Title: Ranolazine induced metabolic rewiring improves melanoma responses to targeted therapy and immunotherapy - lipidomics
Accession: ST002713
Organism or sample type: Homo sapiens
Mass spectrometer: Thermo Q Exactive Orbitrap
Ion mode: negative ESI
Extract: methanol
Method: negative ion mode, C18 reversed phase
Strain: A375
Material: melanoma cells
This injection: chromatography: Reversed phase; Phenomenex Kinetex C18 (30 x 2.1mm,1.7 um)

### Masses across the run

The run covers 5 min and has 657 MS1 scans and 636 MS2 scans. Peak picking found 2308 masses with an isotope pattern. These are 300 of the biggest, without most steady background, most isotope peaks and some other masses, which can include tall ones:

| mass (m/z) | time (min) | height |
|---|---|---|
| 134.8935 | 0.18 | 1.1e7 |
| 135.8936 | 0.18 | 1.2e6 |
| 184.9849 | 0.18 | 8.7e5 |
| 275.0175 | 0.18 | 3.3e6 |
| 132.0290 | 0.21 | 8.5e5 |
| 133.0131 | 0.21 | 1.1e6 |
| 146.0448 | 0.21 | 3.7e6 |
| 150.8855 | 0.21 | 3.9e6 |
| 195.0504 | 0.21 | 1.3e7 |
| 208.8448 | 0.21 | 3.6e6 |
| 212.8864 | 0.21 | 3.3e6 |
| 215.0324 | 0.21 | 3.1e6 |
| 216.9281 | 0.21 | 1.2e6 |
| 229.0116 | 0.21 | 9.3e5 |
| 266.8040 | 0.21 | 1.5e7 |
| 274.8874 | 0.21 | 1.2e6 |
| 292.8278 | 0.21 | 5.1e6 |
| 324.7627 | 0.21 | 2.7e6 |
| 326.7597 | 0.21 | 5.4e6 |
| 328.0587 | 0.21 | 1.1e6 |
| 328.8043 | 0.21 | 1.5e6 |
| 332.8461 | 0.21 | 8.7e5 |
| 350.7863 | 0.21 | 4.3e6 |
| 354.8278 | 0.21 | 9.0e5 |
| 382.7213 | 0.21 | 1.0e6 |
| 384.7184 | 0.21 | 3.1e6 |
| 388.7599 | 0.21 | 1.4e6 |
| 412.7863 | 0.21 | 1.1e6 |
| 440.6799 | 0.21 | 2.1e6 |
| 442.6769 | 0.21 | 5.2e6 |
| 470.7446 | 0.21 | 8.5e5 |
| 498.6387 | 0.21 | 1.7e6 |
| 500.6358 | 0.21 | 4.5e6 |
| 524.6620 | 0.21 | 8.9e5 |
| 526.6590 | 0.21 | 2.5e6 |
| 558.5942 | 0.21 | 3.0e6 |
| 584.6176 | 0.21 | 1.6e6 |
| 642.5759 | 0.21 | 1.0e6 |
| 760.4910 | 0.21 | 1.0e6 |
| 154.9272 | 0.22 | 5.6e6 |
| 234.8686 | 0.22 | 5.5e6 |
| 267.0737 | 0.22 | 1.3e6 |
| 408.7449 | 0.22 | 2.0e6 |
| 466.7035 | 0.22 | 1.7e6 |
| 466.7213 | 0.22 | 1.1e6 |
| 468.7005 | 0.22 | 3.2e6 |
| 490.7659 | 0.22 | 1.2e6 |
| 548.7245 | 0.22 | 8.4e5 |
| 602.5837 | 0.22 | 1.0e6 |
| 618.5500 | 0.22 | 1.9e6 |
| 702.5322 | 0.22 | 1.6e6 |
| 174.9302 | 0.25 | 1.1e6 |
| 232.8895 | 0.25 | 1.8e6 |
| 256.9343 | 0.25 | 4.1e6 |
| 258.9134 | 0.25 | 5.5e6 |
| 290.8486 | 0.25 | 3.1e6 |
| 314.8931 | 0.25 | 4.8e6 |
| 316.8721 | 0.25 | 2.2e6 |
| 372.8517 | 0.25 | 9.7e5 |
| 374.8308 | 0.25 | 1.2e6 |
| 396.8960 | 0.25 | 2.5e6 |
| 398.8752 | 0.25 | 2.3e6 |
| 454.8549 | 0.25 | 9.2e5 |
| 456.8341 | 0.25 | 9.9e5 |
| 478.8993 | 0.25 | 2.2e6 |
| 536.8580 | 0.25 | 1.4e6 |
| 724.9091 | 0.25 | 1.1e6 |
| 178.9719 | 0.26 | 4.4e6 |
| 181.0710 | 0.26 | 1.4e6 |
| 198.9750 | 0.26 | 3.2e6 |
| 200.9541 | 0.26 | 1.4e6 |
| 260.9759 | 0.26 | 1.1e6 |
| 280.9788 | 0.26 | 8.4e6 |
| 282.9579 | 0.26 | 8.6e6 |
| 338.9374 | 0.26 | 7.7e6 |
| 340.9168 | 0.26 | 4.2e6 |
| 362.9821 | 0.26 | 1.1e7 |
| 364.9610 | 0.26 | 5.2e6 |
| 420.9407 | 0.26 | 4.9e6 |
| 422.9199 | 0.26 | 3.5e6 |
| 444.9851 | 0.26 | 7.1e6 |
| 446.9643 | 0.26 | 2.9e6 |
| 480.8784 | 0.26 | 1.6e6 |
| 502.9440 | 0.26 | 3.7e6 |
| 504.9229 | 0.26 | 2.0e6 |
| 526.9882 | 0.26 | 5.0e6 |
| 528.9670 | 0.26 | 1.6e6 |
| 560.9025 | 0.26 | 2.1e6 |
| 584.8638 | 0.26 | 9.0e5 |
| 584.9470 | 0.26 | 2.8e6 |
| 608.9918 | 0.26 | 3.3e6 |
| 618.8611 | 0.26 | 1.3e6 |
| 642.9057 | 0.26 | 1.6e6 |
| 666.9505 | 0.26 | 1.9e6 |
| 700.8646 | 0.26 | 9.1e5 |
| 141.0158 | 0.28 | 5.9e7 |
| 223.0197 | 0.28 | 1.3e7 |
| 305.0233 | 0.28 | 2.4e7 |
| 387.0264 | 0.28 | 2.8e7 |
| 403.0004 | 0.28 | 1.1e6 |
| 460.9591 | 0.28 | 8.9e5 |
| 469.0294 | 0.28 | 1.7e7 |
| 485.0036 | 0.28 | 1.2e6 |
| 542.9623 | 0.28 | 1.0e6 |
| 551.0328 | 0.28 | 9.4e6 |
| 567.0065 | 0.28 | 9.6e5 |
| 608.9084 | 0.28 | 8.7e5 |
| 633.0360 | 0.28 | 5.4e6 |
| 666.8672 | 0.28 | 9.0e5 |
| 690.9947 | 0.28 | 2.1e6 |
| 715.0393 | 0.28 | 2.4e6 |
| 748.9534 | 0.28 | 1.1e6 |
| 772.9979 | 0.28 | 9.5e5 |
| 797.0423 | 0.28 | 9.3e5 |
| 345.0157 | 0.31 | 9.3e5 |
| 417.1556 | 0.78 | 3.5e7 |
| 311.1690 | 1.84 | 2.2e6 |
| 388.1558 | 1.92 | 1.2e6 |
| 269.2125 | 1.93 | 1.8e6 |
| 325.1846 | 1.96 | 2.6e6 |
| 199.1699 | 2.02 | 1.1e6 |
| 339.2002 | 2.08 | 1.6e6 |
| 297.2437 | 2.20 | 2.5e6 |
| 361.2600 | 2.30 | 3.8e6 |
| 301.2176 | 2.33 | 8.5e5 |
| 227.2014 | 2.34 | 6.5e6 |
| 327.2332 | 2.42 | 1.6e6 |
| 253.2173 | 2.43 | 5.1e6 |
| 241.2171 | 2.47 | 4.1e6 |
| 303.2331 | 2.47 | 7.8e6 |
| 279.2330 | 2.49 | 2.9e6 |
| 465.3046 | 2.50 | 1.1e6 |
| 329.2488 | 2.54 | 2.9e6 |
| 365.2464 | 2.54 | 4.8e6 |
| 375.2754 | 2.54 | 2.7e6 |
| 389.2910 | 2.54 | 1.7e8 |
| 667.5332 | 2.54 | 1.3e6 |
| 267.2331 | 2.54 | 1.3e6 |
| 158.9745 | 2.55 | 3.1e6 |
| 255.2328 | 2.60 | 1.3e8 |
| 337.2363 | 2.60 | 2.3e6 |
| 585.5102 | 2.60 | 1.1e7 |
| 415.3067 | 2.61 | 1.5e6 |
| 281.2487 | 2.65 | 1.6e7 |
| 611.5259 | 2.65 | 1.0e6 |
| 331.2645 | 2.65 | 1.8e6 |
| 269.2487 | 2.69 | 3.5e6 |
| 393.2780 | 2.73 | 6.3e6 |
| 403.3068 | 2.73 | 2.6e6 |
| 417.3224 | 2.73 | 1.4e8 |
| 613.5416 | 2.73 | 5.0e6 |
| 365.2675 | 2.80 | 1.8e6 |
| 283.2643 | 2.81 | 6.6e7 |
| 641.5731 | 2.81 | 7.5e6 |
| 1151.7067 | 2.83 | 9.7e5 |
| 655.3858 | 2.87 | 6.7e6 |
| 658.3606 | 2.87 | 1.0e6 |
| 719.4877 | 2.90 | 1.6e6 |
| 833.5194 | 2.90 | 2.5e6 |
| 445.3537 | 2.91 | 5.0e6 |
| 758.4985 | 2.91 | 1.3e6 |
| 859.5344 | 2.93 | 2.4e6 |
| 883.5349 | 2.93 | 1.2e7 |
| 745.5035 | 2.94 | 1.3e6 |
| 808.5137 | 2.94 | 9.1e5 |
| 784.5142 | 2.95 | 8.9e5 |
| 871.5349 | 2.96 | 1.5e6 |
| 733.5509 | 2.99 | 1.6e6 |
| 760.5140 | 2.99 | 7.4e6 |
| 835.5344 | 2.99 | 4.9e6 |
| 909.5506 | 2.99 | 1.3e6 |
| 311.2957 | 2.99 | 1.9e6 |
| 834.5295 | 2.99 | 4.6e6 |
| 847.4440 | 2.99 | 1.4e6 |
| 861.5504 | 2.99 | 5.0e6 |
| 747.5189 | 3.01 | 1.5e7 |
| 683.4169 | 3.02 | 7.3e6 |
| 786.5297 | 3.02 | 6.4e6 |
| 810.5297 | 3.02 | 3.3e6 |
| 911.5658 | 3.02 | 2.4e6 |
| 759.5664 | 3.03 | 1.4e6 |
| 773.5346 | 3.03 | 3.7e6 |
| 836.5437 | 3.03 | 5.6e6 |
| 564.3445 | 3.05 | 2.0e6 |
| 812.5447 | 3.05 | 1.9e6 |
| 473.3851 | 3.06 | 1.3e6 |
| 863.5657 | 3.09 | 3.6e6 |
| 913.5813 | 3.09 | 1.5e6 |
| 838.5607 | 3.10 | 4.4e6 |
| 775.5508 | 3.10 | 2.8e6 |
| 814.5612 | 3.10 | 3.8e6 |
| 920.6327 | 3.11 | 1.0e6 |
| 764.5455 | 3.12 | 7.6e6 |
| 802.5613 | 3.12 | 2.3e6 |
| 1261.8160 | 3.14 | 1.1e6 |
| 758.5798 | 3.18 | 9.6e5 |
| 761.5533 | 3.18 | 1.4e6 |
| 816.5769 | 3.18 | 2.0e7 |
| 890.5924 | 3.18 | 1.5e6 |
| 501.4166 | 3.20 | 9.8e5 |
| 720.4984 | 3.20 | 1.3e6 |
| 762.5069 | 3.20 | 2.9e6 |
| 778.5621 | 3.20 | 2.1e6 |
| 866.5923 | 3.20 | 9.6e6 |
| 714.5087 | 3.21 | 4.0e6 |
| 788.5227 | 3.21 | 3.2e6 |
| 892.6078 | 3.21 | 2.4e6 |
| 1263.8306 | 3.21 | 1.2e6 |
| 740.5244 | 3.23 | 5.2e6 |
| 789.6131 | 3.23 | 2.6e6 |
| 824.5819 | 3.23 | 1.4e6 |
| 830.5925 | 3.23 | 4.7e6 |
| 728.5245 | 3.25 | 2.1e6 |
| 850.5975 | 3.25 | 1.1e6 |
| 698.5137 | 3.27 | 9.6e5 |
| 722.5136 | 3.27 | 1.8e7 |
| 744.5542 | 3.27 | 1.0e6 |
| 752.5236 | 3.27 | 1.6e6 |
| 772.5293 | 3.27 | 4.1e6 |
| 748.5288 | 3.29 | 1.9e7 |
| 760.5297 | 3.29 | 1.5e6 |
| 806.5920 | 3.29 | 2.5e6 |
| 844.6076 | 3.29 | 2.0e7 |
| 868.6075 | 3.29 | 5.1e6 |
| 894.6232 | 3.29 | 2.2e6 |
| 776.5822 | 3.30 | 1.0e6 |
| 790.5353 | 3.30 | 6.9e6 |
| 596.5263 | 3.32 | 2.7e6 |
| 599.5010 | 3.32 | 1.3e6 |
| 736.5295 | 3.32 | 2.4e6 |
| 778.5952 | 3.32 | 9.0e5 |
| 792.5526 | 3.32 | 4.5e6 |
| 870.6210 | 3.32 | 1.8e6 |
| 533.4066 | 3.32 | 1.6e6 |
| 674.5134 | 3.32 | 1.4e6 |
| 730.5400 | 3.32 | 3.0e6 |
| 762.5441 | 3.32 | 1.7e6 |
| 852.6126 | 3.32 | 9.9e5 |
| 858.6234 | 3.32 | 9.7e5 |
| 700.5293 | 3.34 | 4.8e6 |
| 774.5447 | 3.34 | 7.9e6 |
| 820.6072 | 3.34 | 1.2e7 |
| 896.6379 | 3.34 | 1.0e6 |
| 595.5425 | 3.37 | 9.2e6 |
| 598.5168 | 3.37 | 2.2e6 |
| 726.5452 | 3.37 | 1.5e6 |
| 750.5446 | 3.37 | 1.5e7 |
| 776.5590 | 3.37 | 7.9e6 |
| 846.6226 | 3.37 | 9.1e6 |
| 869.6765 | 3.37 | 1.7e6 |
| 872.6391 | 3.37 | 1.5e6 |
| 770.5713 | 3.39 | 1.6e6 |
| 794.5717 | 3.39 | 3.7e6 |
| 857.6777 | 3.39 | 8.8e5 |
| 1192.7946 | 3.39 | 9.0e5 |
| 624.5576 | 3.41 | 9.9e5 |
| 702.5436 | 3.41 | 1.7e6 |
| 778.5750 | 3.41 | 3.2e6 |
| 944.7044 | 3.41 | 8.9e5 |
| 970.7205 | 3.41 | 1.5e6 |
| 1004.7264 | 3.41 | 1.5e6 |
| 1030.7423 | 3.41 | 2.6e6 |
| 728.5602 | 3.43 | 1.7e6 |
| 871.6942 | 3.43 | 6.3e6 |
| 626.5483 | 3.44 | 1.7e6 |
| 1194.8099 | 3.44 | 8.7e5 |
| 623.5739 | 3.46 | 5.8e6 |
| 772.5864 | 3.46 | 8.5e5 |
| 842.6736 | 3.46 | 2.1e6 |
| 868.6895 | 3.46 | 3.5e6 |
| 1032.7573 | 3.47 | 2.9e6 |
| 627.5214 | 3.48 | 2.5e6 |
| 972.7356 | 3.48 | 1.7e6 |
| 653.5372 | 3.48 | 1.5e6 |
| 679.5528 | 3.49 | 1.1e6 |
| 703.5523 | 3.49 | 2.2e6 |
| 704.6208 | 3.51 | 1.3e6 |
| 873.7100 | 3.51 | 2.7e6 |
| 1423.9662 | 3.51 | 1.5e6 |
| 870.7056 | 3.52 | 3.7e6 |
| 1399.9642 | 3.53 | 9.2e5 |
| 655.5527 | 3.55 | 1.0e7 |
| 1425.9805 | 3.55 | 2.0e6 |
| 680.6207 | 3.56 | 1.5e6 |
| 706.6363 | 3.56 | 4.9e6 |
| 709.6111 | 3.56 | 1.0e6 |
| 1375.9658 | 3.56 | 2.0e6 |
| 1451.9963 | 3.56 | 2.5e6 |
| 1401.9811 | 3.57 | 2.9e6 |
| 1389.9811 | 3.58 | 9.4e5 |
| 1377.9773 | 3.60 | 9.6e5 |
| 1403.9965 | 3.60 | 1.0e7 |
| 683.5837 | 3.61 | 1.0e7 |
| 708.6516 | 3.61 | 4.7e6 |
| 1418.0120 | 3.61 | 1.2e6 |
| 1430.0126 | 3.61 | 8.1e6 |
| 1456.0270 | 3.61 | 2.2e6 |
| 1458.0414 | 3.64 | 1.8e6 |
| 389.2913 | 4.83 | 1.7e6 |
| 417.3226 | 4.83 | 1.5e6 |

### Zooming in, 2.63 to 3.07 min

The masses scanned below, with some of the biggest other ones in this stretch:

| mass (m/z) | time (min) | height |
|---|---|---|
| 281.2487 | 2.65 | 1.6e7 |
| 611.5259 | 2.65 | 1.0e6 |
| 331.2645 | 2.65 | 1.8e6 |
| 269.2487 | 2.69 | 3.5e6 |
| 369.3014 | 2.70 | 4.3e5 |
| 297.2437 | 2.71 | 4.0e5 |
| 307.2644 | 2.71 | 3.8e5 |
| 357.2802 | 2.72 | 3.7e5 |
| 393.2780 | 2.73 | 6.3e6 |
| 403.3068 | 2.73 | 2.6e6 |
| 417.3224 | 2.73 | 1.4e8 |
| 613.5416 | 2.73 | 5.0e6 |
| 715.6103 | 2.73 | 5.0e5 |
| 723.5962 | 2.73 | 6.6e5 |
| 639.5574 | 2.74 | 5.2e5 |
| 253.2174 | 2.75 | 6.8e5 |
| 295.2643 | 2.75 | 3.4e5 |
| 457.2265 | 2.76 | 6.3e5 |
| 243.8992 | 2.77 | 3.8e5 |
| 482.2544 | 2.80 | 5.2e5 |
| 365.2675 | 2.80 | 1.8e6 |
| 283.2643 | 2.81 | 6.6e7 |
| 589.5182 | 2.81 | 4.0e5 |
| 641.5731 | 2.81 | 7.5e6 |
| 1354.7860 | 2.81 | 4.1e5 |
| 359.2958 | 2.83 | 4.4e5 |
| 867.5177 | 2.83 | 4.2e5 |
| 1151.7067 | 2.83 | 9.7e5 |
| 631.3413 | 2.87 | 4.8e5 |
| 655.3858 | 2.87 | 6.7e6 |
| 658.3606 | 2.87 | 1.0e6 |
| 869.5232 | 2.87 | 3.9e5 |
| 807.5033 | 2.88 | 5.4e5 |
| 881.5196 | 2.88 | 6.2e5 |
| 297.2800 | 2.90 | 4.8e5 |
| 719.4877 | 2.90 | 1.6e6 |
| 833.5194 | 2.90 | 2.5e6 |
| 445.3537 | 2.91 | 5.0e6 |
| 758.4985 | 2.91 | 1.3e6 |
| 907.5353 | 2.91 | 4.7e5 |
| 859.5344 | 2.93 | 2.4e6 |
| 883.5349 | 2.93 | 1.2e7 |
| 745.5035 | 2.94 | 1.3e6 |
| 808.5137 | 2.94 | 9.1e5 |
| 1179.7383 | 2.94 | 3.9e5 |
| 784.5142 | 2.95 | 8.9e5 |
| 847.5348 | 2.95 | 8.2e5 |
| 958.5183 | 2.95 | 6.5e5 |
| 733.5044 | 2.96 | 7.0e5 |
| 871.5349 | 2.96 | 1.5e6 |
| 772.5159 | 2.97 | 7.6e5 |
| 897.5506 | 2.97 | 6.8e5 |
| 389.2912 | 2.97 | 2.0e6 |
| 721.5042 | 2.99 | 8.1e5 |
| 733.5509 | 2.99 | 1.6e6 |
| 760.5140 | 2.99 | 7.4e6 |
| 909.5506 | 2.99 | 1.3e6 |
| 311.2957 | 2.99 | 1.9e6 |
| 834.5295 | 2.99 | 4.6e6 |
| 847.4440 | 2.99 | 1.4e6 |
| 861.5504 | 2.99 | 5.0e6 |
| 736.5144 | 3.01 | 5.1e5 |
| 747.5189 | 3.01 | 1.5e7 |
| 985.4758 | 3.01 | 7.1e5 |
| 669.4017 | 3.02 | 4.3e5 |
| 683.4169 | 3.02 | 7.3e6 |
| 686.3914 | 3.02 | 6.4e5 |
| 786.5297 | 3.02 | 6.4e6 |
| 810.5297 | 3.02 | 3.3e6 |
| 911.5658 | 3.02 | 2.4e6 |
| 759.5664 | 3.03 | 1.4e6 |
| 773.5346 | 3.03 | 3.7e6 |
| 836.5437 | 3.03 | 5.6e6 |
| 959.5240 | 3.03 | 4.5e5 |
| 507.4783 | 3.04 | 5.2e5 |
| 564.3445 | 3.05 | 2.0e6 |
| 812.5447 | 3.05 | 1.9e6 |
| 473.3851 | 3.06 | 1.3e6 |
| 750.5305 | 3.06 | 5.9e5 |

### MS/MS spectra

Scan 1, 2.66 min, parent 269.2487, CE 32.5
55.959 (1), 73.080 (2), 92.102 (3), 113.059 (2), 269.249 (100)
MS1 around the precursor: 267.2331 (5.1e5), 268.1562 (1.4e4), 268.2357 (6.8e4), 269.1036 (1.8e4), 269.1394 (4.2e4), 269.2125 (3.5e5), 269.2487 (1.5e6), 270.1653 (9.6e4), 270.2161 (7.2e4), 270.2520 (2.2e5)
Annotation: Tentative composition C17H33O2-.

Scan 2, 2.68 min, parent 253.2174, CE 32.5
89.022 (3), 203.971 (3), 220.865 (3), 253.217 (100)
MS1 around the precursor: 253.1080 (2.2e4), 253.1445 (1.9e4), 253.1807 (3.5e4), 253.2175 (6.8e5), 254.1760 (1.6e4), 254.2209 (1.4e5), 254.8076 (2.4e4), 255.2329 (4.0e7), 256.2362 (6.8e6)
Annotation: Tentative composition C16H29O2-.

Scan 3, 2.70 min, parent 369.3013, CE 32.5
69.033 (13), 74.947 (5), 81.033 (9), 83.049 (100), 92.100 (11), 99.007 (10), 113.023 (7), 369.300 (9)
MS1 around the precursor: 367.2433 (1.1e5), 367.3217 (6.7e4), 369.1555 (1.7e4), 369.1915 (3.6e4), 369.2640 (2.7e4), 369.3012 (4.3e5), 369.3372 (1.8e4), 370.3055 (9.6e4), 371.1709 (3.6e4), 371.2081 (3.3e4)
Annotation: The ion is C22H41O4-. A better scan would help confirm this.

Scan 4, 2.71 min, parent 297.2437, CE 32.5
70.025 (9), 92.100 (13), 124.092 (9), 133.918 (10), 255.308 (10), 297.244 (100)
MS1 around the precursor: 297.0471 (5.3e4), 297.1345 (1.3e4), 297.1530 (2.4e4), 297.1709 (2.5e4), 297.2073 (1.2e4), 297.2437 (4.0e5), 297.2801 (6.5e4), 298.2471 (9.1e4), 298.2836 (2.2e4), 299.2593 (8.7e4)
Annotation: Tentative composition C18H33O3-.

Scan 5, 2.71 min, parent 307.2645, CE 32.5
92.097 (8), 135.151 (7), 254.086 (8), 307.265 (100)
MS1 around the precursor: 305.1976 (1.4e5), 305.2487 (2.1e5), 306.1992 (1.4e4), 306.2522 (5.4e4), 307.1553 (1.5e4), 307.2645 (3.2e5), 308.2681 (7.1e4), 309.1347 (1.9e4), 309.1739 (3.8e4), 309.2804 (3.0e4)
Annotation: Tentative composition C20H35O2-.

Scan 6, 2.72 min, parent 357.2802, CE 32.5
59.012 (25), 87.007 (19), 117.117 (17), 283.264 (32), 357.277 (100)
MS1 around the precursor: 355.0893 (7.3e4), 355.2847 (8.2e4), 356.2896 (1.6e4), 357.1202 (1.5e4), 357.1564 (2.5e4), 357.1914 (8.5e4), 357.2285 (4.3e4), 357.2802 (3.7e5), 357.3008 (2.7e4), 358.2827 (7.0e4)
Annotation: Tentative composition C24H37O2-.

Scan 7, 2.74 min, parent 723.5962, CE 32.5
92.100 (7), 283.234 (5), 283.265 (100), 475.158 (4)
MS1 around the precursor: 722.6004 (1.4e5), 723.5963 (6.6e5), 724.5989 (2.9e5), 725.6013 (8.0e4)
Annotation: Candidate ion formulas, none certain: C47H79O5- 0.09. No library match.

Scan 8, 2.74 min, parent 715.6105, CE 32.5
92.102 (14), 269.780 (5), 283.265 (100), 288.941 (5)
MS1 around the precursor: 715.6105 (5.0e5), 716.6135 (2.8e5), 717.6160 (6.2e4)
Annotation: Tentative composition C42H83O8-. (p = 0.87).
Peak formulas, by exact mass:
  283.265: C18H35O2-

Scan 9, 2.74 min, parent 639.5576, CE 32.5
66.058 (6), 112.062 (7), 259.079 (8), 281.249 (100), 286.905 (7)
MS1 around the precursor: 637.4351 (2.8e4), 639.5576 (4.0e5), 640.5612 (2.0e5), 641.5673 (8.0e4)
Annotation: Tentative composition C39H75O6-.
Peak formulas, by exact mass:
  281.249: C18H33O2-

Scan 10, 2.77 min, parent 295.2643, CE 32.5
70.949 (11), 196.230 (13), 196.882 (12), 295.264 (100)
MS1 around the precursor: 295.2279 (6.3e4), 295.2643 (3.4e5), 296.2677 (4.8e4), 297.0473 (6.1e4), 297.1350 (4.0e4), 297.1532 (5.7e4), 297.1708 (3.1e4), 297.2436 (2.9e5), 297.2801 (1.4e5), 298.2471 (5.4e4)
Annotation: The ion is C19H35O2-.

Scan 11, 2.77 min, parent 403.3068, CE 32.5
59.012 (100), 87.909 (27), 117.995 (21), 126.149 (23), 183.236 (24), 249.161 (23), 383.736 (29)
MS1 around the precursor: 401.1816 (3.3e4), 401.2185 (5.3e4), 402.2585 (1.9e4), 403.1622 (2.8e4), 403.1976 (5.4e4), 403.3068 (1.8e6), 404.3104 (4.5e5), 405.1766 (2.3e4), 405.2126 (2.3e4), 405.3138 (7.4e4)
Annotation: Tentative composition C22H43O6-. Much of the strong signal is not assigned to this ion.

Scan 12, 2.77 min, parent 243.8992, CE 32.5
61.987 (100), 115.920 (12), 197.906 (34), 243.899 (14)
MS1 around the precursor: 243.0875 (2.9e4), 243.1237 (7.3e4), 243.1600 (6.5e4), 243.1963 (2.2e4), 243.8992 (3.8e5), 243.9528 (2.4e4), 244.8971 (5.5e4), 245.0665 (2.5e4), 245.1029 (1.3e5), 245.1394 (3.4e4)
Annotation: Reads as inorganic or metal-containing ion. A better scan would help confirm this. (p = 0.78)

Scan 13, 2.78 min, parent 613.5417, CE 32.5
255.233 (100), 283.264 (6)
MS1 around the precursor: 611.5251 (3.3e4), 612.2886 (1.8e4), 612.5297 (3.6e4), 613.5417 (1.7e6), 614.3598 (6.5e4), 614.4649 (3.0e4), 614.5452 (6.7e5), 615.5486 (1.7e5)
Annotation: The ion is C37H73O6-. (p = 0.97). Class: Glycerolipids.
Peak formulas, by exact mass:
  255.233: C16H31O2-
  283.264: C18H35O2-

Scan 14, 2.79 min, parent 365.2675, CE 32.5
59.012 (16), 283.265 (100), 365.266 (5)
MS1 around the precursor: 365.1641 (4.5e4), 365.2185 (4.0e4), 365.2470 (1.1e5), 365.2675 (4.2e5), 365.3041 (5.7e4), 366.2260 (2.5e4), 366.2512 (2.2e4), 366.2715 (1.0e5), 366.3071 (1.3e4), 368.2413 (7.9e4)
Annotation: Tentative composition C20H38NaO4-. This ion alone may not settle the call. (p = 0.65).
Peak formulas, by exact mass:
  283.265: C18H35O2- loss of C2H3NaO2
  365.266: C20H38NaO4- (precursor)

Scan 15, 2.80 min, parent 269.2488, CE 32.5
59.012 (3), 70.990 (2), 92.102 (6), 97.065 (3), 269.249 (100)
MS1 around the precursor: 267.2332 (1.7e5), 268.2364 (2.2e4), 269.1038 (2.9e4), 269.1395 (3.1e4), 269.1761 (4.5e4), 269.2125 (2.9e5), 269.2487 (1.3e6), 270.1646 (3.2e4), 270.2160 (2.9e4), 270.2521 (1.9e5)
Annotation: The ion is C17H33O2-.

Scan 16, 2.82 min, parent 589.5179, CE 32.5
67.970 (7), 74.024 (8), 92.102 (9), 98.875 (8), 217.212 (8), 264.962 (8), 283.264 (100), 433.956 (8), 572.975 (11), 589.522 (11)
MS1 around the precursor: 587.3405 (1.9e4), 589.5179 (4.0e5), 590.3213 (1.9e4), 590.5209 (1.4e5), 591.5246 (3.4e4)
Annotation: Candidate ion formulas, none certain: C33H69N2O6- 0.08. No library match.

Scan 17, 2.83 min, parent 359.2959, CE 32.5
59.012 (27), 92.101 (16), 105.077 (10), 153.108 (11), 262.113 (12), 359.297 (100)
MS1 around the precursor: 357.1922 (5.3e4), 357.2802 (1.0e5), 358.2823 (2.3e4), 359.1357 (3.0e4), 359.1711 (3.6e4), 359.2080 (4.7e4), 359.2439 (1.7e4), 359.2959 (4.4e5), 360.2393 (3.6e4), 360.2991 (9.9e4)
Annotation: Tentative composition C24H39O2-.

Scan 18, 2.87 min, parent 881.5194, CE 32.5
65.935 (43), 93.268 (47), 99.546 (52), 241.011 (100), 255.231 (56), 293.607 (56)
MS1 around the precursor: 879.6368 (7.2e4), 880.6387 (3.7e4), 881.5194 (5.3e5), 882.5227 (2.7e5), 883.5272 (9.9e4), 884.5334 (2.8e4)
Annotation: Likely the lipid PI 38:6 (C47H79O13P, [M-H]-). Much of the strong signal is not assigned to this ion.

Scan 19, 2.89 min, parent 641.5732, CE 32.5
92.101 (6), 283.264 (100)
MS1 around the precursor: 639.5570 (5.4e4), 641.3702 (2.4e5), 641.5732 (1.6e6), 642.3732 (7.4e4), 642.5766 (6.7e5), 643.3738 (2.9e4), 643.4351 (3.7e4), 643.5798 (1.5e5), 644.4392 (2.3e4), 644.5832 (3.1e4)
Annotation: The ion is C39H77O6-. A better scan would help confirm this. (p = 0.93).
Peak formulas, by exact mass:
  283.264: C18H35O2-

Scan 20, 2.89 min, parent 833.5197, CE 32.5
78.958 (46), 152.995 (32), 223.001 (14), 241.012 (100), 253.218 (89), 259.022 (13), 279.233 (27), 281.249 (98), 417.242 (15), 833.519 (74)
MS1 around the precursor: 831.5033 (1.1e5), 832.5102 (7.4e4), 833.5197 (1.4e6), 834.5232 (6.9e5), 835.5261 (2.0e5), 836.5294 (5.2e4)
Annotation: PI 16:1_18:1, C43H79O13P, [M-H]-; phosphatidylinositol by its class-specific fragments.
Peak formulas, by exact mass:
  152.995: C3H6O5P-
  223.001: C6H8O7P-
  241.012: C6H10O8P-
  253.218: C16H29O2-
  259.022: C6H12O9P-
  279.233: C18H31O2-
  417.242: C28H33O3-
  833.519: C43H78O13P- (precursor)

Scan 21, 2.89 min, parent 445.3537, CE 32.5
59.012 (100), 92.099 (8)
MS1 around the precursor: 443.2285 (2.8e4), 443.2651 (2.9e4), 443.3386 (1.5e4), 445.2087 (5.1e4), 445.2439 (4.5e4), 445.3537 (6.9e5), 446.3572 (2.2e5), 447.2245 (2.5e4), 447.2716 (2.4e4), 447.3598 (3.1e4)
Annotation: Tentative composition C25H49O6-.

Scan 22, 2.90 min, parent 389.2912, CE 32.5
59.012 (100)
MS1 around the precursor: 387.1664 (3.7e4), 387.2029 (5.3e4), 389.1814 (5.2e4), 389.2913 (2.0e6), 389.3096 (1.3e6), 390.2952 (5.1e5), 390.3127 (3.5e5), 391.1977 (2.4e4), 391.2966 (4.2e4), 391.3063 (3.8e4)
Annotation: Tentative composition C21H41O6-.

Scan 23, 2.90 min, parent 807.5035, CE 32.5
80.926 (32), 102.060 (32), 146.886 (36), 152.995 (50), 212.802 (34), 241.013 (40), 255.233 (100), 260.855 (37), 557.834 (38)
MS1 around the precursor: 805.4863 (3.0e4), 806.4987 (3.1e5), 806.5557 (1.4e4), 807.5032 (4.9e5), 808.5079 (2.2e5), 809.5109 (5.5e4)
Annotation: Likely formula C41H77O13P ([M-H]-, ion C41H76O13P-).

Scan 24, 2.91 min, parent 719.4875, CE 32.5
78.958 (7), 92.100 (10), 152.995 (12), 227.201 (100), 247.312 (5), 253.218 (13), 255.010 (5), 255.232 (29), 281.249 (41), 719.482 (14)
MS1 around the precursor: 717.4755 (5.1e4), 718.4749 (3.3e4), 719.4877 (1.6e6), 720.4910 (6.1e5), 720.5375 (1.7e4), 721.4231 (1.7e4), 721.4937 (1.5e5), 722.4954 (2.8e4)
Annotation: Lipid: PG 14:0_18:1 (C38H73O10P, [M-H]-).
Peak formulas, by exact mass:
  152.995: C3H6O5P-
  227.201: C14H27O2-
  255.232: C16H31O2-
  281.249: C18H33O2-
  719.482: C38H72O10P- (precursor)

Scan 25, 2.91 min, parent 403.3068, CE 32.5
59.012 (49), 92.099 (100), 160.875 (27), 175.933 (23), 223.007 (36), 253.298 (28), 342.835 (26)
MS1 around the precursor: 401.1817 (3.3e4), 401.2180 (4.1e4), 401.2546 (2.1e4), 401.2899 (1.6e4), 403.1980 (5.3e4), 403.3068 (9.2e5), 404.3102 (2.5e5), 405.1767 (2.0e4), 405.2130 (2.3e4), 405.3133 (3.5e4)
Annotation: Tentative composition C22H43O6-. A better scan would help confirm this. Much of the strong signal is not assigned to this ion.

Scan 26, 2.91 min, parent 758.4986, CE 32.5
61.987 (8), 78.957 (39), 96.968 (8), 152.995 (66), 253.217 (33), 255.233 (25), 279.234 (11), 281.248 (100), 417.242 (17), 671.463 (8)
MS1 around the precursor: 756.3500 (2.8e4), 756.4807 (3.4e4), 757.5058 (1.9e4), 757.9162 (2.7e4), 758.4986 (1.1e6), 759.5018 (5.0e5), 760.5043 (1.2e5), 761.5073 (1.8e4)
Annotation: Level 3: PS 34:2 | C40H74NO10P | [M-H]-.
Peak formulas, by exact mass:
  152.995: C3H6O5P-
  253.217: C16H29O2-
  255.233: C16H31O2-
  281.248: C18H33O2-
  417.242: C21H38O6P-
  671.463: C37H68O8P- loss of C3H5NO2

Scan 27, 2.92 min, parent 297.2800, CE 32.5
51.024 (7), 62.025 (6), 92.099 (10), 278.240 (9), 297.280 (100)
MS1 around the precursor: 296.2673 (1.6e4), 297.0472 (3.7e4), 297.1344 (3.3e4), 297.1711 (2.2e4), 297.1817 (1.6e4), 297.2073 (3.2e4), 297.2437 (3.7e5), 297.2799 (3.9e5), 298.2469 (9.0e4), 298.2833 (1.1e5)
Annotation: Tentative composition C19H37O2-. The spectrum may be mixed.

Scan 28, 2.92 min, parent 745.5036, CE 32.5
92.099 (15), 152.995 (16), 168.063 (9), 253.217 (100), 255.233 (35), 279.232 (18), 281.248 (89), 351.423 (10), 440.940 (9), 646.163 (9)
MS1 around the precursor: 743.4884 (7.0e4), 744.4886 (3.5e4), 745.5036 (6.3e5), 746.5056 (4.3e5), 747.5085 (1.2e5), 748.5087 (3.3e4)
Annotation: Fragments are those of a phosphatidylglycerol (or its isomer BMP). Mass fits PG 16:1_18:1, C40H75O10P, as [M-H]-.
Peak formulas, by exact mass:
  152.995: C3H6O5P-
  253.217: C16H29O2-
  255.233: C16H31O2-
  279.232: C18H31O2-
  281.248: C18H33O2-

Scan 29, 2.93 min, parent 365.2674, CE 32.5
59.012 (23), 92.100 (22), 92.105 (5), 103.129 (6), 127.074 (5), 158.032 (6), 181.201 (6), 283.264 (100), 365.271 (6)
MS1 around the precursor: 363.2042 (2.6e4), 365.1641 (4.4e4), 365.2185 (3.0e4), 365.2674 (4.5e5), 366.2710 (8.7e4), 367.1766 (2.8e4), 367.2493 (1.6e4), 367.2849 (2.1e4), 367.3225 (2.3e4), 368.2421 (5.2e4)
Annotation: Tentative composition C20H38NaO4-. This ion alone may not settle the call. (p = 0.83).
Peak formulas, by exact mass:
  127.074: C5H12NaO2-
  283.264: C18H35O2- loss of C2H3NaO2

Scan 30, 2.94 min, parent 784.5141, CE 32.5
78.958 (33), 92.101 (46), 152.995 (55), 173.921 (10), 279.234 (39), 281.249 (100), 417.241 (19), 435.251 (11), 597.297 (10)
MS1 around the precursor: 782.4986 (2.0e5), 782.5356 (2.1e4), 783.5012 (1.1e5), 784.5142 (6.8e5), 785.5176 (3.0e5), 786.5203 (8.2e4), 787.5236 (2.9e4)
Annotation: The ion is C42H75NO10P-.

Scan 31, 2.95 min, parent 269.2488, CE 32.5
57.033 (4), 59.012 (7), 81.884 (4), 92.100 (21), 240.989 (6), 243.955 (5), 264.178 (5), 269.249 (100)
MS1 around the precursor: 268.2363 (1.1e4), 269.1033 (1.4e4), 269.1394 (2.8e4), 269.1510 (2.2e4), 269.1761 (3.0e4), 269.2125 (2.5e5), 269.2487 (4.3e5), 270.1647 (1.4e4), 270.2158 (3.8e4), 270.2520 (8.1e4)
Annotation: Tentative composition C17H33O2-.

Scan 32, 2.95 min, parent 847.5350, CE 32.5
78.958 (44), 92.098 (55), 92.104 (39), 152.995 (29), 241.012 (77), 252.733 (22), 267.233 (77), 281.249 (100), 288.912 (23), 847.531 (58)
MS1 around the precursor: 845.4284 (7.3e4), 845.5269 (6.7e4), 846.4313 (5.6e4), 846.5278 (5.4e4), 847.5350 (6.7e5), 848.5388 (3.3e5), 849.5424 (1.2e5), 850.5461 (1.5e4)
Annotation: [M-H]- of PI 17:1_18:1, C44H81O13P (rule-based lipid annotation).
Peak formulas, by exact mass:
  152.995: C3H6O5P-
  241.012: C6H10O8P-
  267.233: C17H31O2-
  281.249: C18H33O2-
  847.531: C44H80O13P- (precursor)

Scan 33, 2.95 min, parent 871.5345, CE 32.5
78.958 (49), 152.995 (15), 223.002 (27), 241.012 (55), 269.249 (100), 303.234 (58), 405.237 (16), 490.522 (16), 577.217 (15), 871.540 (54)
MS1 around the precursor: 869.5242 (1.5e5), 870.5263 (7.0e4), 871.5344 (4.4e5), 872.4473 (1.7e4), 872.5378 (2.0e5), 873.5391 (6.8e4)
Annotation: PI 17:0_20:4, C46H81O13P, [M-H]-; phosphatidylinositol by its class-specific fragments.
Peak formulas, by exact mass:
  152.995: C3H6O5P-
  223.002: C6H8O7P-
  241.012: C6H10O8P-
  269.249: C17H33O2-
  871.540: C46H80O13P- (precursor)

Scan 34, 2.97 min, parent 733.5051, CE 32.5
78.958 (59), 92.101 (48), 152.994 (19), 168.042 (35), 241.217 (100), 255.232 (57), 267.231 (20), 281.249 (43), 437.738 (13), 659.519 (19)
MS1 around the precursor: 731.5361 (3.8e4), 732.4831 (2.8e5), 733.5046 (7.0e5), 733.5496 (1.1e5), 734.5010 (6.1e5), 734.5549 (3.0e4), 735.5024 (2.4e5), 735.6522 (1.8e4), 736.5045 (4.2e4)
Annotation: PG 15:0_18:1, C39H75O10P, [M-H]-; phosphatidylglycerol (or its isomer BMP) by its class-specific fragments.
Peak formulas, by exact mass:
  168.042: C8H8O4-•
  241.217: C15H29O2-
  255.232: C16H31O2-
  281.249: C18H33O2-

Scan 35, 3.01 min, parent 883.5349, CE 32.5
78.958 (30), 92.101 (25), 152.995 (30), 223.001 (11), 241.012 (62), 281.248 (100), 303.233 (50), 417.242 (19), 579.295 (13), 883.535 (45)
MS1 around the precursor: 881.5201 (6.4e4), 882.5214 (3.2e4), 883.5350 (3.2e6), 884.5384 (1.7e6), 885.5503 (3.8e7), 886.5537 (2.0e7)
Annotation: Fragments are those of a phosphatidylinositol. Mass fits PI 18:1_20:4, C47H81O13P, as [M-H]-. Chain lengths come from the fragments; sn-positions and double-bond positions are open.
Peak formulas, by exact mass:
  152.995: C3H6O5P-
  223.001: C6H8O7P-
  241.012: C6H10O8P-
  281.248: C18H33O2-
  303.233: C20H31O2-
  417.242: C21H38O6P-
  579.295: C27H48O11P-
  883.535: C47H80O13P- (precursor)

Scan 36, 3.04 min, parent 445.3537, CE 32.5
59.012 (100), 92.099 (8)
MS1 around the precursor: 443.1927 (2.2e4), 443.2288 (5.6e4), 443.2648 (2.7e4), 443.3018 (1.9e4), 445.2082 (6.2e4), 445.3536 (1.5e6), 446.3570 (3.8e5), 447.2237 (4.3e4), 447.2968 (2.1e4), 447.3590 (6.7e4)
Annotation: Tentative composition C25H49O6-. A better scan would help confirm this.

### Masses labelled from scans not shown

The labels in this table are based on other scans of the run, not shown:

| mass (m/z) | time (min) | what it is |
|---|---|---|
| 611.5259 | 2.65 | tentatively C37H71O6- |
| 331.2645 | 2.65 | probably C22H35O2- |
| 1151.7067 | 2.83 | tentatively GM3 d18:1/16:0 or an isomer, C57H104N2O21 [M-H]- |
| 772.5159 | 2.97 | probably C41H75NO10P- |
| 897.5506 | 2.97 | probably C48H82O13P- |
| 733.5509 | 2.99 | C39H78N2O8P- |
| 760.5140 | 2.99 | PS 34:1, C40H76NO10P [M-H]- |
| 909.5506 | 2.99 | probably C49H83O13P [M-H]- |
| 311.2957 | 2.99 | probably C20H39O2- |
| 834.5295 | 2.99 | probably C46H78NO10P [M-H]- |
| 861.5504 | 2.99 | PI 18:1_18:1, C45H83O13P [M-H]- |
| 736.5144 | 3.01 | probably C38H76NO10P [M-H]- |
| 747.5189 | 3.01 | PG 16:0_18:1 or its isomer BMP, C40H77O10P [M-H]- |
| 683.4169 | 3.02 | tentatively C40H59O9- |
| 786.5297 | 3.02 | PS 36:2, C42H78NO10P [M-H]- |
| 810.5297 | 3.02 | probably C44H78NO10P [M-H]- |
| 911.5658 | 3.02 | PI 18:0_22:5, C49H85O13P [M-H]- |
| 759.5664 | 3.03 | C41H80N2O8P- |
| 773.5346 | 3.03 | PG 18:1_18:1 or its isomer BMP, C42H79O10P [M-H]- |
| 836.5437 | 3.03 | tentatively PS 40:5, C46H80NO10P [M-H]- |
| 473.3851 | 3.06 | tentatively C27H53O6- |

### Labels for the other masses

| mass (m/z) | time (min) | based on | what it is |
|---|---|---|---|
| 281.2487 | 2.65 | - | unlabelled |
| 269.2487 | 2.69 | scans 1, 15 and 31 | tentatively C17H33O2- |
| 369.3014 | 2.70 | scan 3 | probably C22H41O4- |
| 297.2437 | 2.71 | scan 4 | tentatively C18H33O3- |
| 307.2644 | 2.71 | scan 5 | tentatively C20H35O2- |
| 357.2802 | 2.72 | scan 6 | tentatively C24H37O2- |
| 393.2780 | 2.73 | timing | probably [M+Cl]- of the molecule that gives 403.3068 (tentatively C21H42O4) |
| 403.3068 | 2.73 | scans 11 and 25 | tentatively C22H43O6- (the spectrum may be mixed), which with 417.3224 and 393.2780 fits [M+HCOO]- of C21H42O4 |
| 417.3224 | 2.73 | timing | probably [M+CH3COO]- of the molecule that gives 403.3068 (tentatively C21H42O4) |
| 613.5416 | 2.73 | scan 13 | C37H73O6- |
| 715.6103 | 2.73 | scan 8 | tentatively C42H83O8- |
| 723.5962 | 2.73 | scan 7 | unlabelled |
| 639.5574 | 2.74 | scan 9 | tentatively C39H75O6- |
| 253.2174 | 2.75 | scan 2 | tentatively C16H29O2- |
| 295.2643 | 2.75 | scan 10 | probably C19H35O2- |
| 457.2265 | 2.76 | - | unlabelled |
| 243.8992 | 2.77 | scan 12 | probably an inorganic or metal-containing ion |
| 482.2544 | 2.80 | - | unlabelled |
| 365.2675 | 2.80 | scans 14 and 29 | tentatively C20H38NaO4- |
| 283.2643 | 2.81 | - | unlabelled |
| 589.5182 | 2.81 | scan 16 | unlabelled |
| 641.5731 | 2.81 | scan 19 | probably C39H77O6- |
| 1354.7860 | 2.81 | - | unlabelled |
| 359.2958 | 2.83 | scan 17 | tentatively C24H39O2- |
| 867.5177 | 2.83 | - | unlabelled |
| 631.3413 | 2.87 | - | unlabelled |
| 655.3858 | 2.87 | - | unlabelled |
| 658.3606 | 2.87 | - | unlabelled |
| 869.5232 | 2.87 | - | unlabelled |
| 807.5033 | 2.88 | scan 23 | probably C41H77O13P [M-H]- |
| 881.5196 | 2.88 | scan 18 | likely PI 38:6, C47H79O13P [M-H]- (the spectrum may be mixed) |
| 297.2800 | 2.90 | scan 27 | tentatively C19H37O2- (the spectrum may be mixed) |
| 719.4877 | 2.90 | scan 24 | PG 14:0_18:1 or its isomer BMP, C38H73O10P [M-H]- |
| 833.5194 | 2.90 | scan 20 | PI 16:1_18:1, C43H79O13P [M-H]- |
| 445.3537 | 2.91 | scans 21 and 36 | tentatively C25H49O6- |
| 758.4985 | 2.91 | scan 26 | PS 34:2, C40H74NO10P [M-H]- |
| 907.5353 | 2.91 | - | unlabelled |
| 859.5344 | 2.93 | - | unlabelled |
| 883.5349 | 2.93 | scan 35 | PI 18:1_20:4, C47H81O13P [M-H]- |
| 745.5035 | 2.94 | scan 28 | PG 16:1_18:1 or its isomer BMP, C40H75O10P [M-H]- |
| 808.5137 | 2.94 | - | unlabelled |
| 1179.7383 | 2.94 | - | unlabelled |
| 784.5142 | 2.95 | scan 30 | probably C42H75NO10P- |
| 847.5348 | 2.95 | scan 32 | PI 17:1_18:1, C44H81O13P [M-H]- |
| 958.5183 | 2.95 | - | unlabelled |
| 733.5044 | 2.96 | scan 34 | PG 15:0_18:1 or its isomer BMP, C39H75O10P [M-H]- |
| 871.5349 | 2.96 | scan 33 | PI 17:0_20:4, C46H81O13P [M-H]- |
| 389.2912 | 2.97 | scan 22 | tentatively C21H41O6- |
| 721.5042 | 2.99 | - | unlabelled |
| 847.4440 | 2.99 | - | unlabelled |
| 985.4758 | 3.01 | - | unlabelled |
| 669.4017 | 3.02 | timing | probably [M+HCOO]- of the molecule that gives 683.4169 (tentatively C38H56O7) |
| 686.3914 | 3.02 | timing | probably [M+NO3]- of the molecule that gives 683.4169 (tentatively C38H56O7) |
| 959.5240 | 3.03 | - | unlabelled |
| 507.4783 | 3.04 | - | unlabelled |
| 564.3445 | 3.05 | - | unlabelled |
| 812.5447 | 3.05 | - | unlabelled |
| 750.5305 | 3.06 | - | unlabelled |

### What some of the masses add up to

- At 2.73 min, 3 masses probably come from one molecule, C21H42O4: 403.3068 [M+HCOO]-, 417.3224 [M+CH3COO]- and 393.2780 [M+Cl]-.
- At 3.02 min, 3 masses probably come from one molecule, C38H56O7: 683.4169 [M+CH3COO]-, 669.4017 [M+HCOO]- and 686.3914 [M+NO3]-.